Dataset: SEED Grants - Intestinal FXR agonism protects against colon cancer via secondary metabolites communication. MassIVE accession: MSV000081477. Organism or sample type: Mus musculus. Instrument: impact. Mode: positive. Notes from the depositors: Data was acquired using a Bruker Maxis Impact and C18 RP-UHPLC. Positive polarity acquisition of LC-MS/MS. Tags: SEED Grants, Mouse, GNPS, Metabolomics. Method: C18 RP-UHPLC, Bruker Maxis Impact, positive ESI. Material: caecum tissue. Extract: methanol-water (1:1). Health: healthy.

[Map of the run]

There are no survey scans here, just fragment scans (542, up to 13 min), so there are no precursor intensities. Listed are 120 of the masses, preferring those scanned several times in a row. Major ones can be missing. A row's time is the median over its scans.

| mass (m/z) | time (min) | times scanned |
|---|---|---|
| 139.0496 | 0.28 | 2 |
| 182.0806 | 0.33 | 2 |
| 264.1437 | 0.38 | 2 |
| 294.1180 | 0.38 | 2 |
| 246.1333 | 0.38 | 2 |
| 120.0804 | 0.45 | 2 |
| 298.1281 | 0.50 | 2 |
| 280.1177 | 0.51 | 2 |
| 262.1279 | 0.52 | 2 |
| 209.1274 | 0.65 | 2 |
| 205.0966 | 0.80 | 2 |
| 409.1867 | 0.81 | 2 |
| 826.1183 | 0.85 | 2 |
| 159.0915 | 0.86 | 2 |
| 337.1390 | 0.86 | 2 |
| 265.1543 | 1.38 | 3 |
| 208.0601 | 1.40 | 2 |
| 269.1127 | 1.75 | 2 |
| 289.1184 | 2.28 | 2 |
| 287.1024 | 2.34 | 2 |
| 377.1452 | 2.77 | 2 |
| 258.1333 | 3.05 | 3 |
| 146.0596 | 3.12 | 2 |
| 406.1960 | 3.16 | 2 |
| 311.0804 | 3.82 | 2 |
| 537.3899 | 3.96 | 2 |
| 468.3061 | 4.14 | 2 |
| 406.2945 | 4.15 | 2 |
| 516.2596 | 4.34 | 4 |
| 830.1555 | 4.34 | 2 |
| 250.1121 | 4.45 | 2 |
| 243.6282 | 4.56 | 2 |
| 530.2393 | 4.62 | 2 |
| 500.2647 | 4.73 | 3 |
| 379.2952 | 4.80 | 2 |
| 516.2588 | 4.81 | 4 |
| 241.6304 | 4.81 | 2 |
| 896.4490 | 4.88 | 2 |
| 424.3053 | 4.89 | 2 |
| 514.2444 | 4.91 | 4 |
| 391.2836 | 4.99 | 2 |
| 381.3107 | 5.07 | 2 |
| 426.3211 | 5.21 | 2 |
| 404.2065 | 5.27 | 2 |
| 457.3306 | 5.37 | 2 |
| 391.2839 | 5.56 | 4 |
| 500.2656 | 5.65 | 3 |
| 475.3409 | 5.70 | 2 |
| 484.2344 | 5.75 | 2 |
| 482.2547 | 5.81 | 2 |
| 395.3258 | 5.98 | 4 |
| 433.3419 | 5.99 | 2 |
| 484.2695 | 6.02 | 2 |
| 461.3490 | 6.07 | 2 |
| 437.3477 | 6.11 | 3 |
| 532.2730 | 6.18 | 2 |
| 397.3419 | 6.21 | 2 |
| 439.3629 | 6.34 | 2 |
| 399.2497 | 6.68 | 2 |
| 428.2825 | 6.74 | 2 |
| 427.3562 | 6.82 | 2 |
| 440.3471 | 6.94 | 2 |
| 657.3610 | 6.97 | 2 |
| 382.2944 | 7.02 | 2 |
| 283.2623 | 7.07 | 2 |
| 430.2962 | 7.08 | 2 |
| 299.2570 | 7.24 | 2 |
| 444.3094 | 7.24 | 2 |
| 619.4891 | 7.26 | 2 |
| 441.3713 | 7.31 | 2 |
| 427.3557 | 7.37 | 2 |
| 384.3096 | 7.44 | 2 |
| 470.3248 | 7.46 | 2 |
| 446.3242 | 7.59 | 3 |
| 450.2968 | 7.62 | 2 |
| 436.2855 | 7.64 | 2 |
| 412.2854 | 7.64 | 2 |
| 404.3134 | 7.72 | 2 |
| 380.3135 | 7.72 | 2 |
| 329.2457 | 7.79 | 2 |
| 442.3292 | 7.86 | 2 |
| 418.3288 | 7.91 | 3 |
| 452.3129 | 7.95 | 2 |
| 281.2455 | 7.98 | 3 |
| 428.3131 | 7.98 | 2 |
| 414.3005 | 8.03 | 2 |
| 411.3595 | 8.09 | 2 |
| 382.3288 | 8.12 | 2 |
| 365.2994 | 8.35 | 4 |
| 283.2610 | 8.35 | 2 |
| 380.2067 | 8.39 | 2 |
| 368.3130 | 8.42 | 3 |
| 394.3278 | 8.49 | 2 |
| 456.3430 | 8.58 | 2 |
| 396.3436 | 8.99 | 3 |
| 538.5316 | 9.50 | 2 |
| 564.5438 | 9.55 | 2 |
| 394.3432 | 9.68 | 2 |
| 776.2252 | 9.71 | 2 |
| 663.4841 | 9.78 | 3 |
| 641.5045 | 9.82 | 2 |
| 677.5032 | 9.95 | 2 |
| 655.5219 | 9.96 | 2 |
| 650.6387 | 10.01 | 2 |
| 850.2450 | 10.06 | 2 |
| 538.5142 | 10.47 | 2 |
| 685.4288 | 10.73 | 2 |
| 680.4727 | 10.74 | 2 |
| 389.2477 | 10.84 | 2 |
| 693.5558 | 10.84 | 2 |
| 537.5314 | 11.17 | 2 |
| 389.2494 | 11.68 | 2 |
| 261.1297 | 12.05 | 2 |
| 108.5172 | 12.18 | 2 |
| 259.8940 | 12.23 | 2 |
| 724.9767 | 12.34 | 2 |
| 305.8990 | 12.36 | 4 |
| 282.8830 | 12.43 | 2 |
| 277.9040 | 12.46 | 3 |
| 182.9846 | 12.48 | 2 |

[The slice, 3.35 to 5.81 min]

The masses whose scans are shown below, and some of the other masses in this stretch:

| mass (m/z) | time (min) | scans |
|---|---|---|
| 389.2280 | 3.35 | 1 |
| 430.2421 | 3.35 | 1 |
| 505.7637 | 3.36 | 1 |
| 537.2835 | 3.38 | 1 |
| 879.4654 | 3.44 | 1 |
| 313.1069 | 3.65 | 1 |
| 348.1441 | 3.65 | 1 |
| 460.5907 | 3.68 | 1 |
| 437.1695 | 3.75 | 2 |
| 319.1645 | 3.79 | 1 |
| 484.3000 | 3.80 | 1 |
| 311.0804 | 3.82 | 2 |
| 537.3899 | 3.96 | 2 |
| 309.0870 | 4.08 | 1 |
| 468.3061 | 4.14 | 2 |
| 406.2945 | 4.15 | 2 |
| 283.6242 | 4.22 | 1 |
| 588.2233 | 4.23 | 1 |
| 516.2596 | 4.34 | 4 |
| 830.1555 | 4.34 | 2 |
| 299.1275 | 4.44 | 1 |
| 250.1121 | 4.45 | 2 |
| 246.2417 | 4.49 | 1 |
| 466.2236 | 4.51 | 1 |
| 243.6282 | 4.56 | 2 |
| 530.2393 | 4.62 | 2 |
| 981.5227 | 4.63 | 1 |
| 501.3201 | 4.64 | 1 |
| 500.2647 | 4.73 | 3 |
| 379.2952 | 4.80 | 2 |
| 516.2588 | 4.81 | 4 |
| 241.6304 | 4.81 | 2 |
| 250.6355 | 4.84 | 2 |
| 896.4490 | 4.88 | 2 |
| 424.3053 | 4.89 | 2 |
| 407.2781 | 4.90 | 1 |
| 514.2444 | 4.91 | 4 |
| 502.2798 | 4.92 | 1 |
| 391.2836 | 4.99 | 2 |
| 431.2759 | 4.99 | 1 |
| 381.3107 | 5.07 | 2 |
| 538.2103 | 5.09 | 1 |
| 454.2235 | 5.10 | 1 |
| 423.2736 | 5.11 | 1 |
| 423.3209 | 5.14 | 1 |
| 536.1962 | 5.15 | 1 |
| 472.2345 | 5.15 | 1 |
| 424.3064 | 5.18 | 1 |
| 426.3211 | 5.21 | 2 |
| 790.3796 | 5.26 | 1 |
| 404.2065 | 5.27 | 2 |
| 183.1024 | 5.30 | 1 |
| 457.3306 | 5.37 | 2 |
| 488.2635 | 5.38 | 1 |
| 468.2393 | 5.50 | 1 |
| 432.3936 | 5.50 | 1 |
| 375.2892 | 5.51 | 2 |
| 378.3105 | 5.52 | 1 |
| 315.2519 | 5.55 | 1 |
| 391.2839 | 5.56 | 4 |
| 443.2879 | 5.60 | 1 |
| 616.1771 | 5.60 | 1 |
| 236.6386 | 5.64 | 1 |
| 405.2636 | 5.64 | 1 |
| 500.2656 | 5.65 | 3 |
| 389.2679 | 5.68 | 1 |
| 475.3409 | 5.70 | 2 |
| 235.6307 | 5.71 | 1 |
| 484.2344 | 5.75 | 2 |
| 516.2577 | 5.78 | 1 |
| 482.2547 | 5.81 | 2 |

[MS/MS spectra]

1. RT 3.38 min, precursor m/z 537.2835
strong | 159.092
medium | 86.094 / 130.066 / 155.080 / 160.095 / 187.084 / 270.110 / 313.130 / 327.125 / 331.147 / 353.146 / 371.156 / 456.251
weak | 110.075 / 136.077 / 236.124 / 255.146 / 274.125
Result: Not annotated.

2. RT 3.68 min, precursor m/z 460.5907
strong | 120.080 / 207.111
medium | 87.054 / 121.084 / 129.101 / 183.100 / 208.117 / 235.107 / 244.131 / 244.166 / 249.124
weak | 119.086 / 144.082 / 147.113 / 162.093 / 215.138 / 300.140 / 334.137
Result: Fragments with one fitting formula: 119.086 C9H11+, 87.054 C3H7N2O+.

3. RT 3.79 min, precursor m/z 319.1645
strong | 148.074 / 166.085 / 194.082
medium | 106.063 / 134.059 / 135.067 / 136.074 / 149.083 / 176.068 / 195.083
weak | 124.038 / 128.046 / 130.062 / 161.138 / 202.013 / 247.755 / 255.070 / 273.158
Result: Ion C17H23N2O4+, likely [M+H]+ of C17H22N2O4; structure open.
Peaks: 106.063 C7H8N+; 124.038 C6H6NO2+; 134.059 C8H8NO+; 136.074 C8H10NO+; 148.074 C9H10NO+; 166.085 C9H12NO2+; 194.082 C10H12NO3+; 273.158 C16H21N2O2+ (loss of CH2O2)

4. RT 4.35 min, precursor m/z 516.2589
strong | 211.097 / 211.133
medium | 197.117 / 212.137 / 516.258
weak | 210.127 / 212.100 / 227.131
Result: Tentative composition C28H38NO8+. A better scan would help confirm this.
Peaks: 197.117 C11H17O3+; 210.127 C15H16N+; 211.097 C11H15O4+; 211.133 C12H19O3+; 516.258 C28H38NO8+ precursor

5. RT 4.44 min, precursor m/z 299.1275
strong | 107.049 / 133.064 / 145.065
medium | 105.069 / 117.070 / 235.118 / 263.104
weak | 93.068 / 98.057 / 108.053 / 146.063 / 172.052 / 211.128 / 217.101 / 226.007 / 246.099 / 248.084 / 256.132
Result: Ion formula C18H19O4+; adduct and structure open.
Peaks: 93.068 C7H9+; 105.069 C8H9+; 107.049 C7H7O+; 117.070 C9H9+; 133.064 C9H9O+; 145.065 C10H9O+; 217.101 C17H13+; 263.104 C18H15O2+ (loss of 2 H2O)
Candidates for C18H18O4 [M+H]+, with the chance of each: Enterolactone, O=C1OCC(Cc2cccc(O)c2)C1Cc1cccc(O)c1 (9%); 3,4-bis[(4-hydroxyphenyl)methyl]oxolan-2-one, O=C1OCC(Cc2ccc(O)cc2)C1Cc1ccc(O)cc1 (7%); other (84%)

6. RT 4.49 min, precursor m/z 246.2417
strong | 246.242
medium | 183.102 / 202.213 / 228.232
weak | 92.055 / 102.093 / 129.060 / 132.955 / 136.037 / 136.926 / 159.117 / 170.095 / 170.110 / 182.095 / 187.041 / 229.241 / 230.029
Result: Ion C14H32NO2+, likely [M+H]+ of C14H31NO2; structure open.

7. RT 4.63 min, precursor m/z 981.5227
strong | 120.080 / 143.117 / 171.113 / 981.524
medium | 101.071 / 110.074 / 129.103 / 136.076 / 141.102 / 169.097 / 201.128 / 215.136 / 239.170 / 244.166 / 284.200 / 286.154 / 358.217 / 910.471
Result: Fragments with one fitting formula: 129.103 C6H13N2O+, 120.080 C8H10N+, 101.071 C4H9N2O+.

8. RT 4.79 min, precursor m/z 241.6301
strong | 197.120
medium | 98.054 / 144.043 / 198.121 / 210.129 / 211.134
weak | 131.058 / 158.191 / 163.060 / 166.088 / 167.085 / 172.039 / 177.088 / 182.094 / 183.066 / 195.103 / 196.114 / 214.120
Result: Unassigned.

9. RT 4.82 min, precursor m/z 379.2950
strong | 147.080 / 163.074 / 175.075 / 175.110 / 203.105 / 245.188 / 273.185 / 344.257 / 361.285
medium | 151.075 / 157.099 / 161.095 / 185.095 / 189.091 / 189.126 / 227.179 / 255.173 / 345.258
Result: Tentative composition C22H39N2O3+.
Peaks: 147.080 C10H11O+; 151.075 C9H11O2+; 161.095 C11H13O+; 163.074 C10H11O2+; 175.075 C11H11O2+; 175.110 C12H15O+; 185.095 C13H13O+; 189.091 C12H13O2+; 189.126 C13H17O+; 203.105 C13H15O2+; 245.188 C17H25O+; 344.257 C22H34NO2+ (loss of H2O + NH3); 361.285 C22H37N2O2+ (loss of H2O)

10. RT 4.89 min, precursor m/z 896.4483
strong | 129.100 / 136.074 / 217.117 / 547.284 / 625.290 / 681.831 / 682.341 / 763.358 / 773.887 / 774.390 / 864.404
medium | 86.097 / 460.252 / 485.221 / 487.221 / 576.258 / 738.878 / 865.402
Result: Precursor loses CH5N to 865.402. Fragments with one fitting formula: 86.097 C5H12N+.

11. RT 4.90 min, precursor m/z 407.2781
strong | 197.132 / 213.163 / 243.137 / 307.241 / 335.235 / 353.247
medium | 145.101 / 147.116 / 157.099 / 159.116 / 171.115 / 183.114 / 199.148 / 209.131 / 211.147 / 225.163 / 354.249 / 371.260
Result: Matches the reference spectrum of 3-alpha-7-beta-12-keto. Formula C24H38O5, ion [M+H]+, structure CC(CCC(=O)O)C1CCC2C3C(O)CC4CC(O)CCC4(C)C3CC(=O)C12C. No standard was run, so an isomer is possible.
Peaks: 145.101 C11H13+; 147.116 C11H15+; 159.116 C12H15+; 171.115 C13H15+; 197.132 C15H17+; 199.148 C15H19+; 209.131 C16H17+; 211.147 C16H19+; 213.163 C16H21+; 307.241 C23H31+; 335.235 C24H31O+; 353.247 C24H33O2+ (loss of 3 H2O)

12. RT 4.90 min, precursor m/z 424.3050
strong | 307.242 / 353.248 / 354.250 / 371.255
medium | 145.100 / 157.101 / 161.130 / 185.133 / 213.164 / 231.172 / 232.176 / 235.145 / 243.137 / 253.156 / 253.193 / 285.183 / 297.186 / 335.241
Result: Comes out with scan 11, and together they fit one molecule, C24H38O5, as [M+H]+ there and [M+NH4]+ here. Tentatively 3-alpha-7-beta-12-keto, CC(CCC(=O)O)C1CCC2C3C(O)CC4CC(O)CCC4(C)C3CC(=O)C12C (C24H38O5, [M+NH4]+).
Peaks: 145.100 C11H13+; 157.101 C12H13+; 185.133 C14H17+; 213.164 C16H21+; 231.172 C16H23O+; 307.242 C23H31+; 353.248 C24H33O2+; 371.255 C24H35O3+ (loss of 2 H2O + NH3)
Candidates for C24H38O5 [M+NH4]+, with the chance of each: 3-alpha-7-beta-12-keto, CC(CCC(=O)O)C1CCC2C3C(O)CC4CC(O)CCC4(C)C3CC(=O)C12C (58%); 7-Ketodeoxycholic acid, CC(CCC(=O)O)C1CCC2C3C(=O)CC4CC(O)CCC4(C)C3CC(O)C12C (6%); other (36%)

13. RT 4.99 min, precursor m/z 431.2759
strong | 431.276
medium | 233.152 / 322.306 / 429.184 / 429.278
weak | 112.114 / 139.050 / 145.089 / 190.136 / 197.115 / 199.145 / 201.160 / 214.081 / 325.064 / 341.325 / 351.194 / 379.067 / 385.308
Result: Ion formula C24H40NaO5+; adduct and structure open. A better scan would help confirm this.

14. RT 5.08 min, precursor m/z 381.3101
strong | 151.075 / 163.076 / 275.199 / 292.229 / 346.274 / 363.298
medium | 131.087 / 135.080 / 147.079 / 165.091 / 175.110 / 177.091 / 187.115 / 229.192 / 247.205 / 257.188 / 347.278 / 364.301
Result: Tentative composition C22H41N2O3+.
Peaks: 135.080 C9H11O+; 147.079 C10H11O+; 151.075 C9H11O2+; 163.076 C10H11O2+; 165.091 C10H13O2+; 175.110 C12H15O+; 177.091 C11H13O2+; 247.205 C17H27O+; 346.274 C22H36NO2+ (loss of H2O + NH3); 363.298 C22H39N2O2+ (loss of H2O)

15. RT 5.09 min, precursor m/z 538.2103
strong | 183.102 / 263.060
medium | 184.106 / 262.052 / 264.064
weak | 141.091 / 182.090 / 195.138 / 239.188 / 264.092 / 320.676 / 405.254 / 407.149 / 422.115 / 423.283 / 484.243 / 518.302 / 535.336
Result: Tentative composition C22H36NO14+.
Peaks: 141.091 C8H13O2+; 183.102 C10H15O3+; 195.138 C12H19O2+; 263.060 C6H15O11+

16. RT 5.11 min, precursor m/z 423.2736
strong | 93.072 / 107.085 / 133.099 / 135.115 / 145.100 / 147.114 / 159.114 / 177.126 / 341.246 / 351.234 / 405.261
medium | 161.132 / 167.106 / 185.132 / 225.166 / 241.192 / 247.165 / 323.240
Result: Ion C24H39O6+, likely [M+H]+ of C24H38O6; structure open.
Peaks: 107.085 C8H11+; 145.100 C11H13+; 161.132 C12H17+; 167.106 C10H15O2+; 177.126 C12H17O+; 185.132 C14H17+; 323.240 C16H35O6+; 341.246 C23H33O2+; 405.261 C24H37O5+ (loss of H2O)

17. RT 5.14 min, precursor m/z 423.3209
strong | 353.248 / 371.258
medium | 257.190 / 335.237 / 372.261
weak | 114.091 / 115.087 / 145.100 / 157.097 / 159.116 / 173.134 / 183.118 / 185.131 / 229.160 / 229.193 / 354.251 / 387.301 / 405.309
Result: Fragments with one fitting formula: 159.116 C12H15+, 115.087 C5H11N2O+.

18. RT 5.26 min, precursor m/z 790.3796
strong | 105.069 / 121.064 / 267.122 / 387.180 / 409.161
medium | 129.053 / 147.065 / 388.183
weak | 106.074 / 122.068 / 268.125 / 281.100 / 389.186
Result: Tentative composition C44H56NO12+. Another ion of the same compound would help confirm this.
Peaks: 105.069 C8H9+; 121.064 C8H9O+; 129.053 C6H9O3+; 147.065 C6H11O4+; 267.122 C14H19O5+; 281.100 C14H17O6+; 387.180 C22H27O6+; 409.161 C24H25O6+

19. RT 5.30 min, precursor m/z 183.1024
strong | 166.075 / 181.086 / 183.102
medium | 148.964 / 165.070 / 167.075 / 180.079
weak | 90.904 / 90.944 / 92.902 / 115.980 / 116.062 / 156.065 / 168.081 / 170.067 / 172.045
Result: Tentative composition C10H15O3+. Possibly formed in the source.

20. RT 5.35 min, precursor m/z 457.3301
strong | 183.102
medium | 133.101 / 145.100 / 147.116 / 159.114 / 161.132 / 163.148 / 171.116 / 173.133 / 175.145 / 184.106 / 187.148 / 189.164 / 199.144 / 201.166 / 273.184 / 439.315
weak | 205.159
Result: Tentative composition C29H45O4+.
Peaks: 133.101 C10H13+; 145.100 C11H13+; 147.116 C11H15+; 161.132 C12H17+; 163.148 C12H19+; 171.116 C13H15+; 183.102 C10H15O3+; 187.148 C14H19+; 189.164 C14H21+; 205.159 C14H21O+; 273.184 C18H25O2+; 439.315 C29H43O3+ (loss of H2O)
Candidates for C29H44O4 [M+H]+, with the chance of each: 30-Norhederagenin, C=C1CCC2(C(=O)O)CCC3(C)C(=CCC4C5(C)CCC(O)C(C)(CO)C5CCC43C)C2C1 (31%); other (69%)

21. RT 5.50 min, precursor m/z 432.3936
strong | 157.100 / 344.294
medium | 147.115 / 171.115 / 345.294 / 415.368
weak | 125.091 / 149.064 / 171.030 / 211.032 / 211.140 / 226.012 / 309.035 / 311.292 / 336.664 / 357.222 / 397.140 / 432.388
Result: Ion formula C27H50N3O+; adduct and structure open.
Peaks: 147.115 C11H15+; 157.100 C12H13+; 171.115 C13H15+; 344.294 C23H38NO+ (loss of C4H12N2); 415.368 C27H47N2O+ (loss of NH3); 432.388 C27H50N3O+ precursor

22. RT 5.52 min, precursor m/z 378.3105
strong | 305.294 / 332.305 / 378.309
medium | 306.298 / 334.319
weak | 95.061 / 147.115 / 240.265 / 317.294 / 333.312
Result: Ion C22H40N3O2+, likely [M+H]+ of C22H39N3O2; structure open.
Peaks: 95.061 C5H7N2+; 305.294 C20H37N2+ (loss of C2H3NO2); 317.294 C21H37N2+ (loss of CH3NO2); 332.305 C21H38N3+ (loss of CH2O2); 334.319 C21H40N3+ (loss of CO2); 378.309 C22H40N3O2+ precursor
Candidates for C22H39N3O2 [M+H]+, with the chance of each: CCCCCCCCCCCCCCCC1NC(C(=O)O)Cc2[nH]cnc21 (in silico) (19%); other (81%)

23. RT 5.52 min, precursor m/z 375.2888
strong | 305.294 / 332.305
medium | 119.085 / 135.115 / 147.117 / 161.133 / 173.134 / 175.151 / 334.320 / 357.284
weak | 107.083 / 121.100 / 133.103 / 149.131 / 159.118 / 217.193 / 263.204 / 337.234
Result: Tentative composition C24H39O3+. Much of the strong signal is not assigned to this ion.

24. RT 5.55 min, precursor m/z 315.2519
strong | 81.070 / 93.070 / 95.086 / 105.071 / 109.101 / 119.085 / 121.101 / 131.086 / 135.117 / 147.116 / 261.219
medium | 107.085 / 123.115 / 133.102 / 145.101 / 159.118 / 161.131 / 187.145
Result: Ion C18H35O4+, likely [M+H]+ of C18H34O4; structure open.
Peaks: 81.070 C6H9+; 93.070 C7H9+; 95.086 C7H11+; 105.071 C8H9+; 107.085 C8H11+; 109.101 C8H13+; 119.085 C9H11+; 121.101 C9H13+; 123.115 C9H15+; 131.086 C10H11+; 133.102 C10H13+; 135.117 C10H15+; 145.101 C11H13+; 147.116 C11H15+; 161.131 C12H17+; 261.219 C18H29O+ (loss of 3 H2O)

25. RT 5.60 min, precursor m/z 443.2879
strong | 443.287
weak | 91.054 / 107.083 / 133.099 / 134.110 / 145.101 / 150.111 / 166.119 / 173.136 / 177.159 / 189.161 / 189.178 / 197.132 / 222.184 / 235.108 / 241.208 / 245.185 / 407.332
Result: Tentative composition C24H40N2NaO4+. Another ion of the same compound would help confirm this.
Peaks: 91.054 C7H7+; 145.101 C11H13+; 150.111 C6H16NO3+; 166.119 C8H17NNaO+; 177.159 C8H21N2O2+; 197.132 C15H17+; 443.287 C24H40N2NaO4+ precursor

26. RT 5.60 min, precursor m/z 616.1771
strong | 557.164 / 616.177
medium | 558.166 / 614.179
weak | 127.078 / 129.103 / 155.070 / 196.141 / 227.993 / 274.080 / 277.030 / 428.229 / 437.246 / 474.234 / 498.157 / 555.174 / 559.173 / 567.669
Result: Fragments with one fitting formula: 129.103 C6H13N2O+.

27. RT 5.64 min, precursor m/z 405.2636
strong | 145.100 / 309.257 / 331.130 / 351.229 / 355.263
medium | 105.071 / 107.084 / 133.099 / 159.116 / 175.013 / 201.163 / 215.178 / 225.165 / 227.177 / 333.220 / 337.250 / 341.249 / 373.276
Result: Ion C24H37O5+, likely [M+H]+ of C24H36O5; structure open.
Peaks: 105.071 C8H9+; 107.084 C8H11+; 145.100 C11H13+; 159.116 C12H15+; 201.163 C15H21+; 215.178 C16H23+; 227.177 C17H23+; 309.257 C23H33+ (loss of CH4O5); 333.220 C24H29O+; 341.249 C23H33O2+ (loss of CH2O2 + H2O); 351.229 C24H31O2+ (loss of 3 H2O)
Candidates for C24H36O5 [M+H]+, with the chance of each: 2beta,3beta-Dihydroxy-6-oxo-5alpha-chol-7-en-24-oic acid, CC(CCC(=O)O)C1CCC2C3=CC(=O)C4CC(O)C(O)CC4(C)C3CCC21C (15%); 3a-7,12-diketo-cholanic-acid, CC(CCC(=O)O)C1CCC2C3C(=O)CC4CC(O)CCC4(C)C3CC(=O)C12C (4%); 7beta-hydroxy-3,12-dioxo-5beta-cholan-24-oate, CC(CCC(=O)O)C1CCC2C3C(O)CC4CC(=O)CCC4(C)C3CC(=O)C12C (4%); 3alpha-Hydroxy-1,7-dioxo-5beta-cholan-24-oic Acid, CC(CCC(=O)O)C1CCC2C3C(=O)CC4CC(O)CC(=O)C4(C)C3CCC12C (4%); other (73%)

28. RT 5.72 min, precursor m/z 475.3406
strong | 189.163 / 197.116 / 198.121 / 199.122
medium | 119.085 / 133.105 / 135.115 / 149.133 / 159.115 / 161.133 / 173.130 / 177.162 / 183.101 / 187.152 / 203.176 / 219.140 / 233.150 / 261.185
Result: Tentative composition C29H47O5+. Much of the strong signal is not assigned to this ion.

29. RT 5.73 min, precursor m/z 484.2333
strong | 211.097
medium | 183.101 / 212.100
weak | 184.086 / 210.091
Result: Tentatively CN(C(=O)Oc1cccc(-c2ccc(N3CCOCC3)cc2)c1)C1(c2ccnc(C#N)n2)CCCC1 or a related isomer (C28H29N5O3, [M+H]+).
Peaks: 183.101 C10H15O3+; 184.086 C11H10N3+; 210.091 C14H12NO+; 211.097 C12H11N4+

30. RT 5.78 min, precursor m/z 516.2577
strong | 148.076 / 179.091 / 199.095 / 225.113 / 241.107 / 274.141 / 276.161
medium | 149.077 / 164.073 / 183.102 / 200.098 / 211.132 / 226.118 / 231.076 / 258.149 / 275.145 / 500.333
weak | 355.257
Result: Unknown.

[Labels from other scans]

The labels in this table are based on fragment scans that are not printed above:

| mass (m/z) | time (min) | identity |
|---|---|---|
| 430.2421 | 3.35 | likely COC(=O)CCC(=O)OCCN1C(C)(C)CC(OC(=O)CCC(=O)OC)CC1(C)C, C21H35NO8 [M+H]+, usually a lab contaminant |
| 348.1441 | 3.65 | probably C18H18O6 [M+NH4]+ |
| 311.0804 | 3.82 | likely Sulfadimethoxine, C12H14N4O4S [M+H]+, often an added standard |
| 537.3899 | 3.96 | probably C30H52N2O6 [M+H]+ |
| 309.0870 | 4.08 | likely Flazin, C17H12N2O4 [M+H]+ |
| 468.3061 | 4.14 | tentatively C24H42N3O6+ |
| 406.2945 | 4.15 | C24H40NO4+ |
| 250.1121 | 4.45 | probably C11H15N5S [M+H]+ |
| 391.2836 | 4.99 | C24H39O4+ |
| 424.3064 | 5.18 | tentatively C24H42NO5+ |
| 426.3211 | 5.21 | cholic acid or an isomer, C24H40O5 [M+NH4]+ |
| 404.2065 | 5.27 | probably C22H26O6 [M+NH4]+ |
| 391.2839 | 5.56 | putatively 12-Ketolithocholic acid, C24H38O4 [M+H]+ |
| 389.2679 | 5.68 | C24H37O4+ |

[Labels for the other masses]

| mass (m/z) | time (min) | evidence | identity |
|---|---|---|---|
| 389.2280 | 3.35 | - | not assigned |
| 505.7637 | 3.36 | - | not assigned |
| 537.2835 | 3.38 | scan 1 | not assigned |
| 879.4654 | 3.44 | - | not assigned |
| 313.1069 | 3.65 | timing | probably [M+H-H2O]+ of the molecule that gives 348.1441 (C18H18O6) |
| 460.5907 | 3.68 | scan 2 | not assigned |
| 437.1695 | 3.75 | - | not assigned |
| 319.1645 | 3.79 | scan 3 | probably C17H22N2O4 [M+H]+ |
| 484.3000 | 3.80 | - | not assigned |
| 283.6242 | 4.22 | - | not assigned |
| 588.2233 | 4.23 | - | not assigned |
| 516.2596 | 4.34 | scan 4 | tentatively C28H38NO8+ |
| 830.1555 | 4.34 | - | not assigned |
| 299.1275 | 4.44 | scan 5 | C18H19O4+ |
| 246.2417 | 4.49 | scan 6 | probably C14H31NO2 [M+H]+ |
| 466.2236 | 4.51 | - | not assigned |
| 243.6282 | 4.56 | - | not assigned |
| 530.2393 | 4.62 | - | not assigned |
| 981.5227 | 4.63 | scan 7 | not assigned |
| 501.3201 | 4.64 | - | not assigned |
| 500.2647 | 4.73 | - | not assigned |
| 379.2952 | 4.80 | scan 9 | tentatively C22H39N2O3+ |
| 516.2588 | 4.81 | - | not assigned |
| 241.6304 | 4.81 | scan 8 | not assigned |
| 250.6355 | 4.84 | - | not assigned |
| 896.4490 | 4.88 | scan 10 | not assigned |
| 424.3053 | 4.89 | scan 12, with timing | probably [M+NH4]+ of the molecule that gives 407.2781 (putatively 3-alpha-7-beta-12-keto) |
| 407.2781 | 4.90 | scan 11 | putatively 3-alpha-7-beta-12-keto, C24H38O5 [M+H]+ |
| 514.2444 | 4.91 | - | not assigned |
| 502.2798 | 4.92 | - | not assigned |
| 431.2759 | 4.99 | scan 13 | probably C24H40NaO5+ |
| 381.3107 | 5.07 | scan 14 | tentatively C22H41N2O3+ |
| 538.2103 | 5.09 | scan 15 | tentatively C22H36NO14+ |
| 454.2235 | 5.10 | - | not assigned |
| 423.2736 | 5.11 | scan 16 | probably C24H38O6 [M+H]+ |
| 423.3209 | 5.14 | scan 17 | not assigned |
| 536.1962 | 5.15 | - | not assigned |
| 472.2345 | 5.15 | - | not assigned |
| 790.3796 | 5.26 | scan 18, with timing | probably [2M+NH4]+ of the molecule that gives 404.2065 (C22H26O6) |
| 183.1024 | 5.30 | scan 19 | tentatively C10H15O3+ |
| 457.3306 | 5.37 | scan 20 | tentatively C29H45O4+ |
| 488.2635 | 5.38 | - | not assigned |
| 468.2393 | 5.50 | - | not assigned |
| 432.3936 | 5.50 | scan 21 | C27H50N3O+ |
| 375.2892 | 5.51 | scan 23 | tentatively C24H39O3+ (the spectrum may be mixed) |
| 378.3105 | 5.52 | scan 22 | probably C22H39N3O2 [M+H]+ |
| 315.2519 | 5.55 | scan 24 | probably C18H34O4 [M+H]+ |
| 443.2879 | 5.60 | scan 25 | tentatively C24H40N2NaO4+ |
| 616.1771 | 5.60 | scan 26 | not assigned |
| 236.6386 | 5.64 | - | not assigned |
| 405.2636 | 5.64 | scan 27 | probably C24H36O5 [M+H]+ |
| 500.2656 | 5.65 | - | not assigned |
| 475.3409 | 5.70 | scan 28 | tentatively C29H47O5+ (the spectrum may be mixed) |
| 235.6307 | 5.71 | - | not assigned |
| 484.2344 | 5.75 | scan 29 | tentatively CN(C(=O)Oc1cccc(-c2ccc(N3CCOCC3)cc2)c1)C1(c2ccnc(C#N)n2)CCCC1 or an isomer, C28H29N5O3 [M+H]+ |
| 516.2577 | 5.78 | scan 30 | not assigned |
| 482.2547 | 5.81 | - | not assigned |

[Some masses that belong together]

- At 3.65 min, 2 masses probably come from one molecule, C18H18O6: 348.1441 [M+NH4]+ and 313.1069 [M+H-H2O]+.
- At 4.90 min, 2 masses probably come from one molecule, putatively 3-alpha-7-beta-12-keto (C24H38O5): 407.2781 [M+H]+ and 424.3053 [M+NH4]+.
- At 5.27 min, 2 masses probably come from one molecule, C22H26O6: 404.2065 [M+NH4]+ and 790.3796 [2M+NH4]+.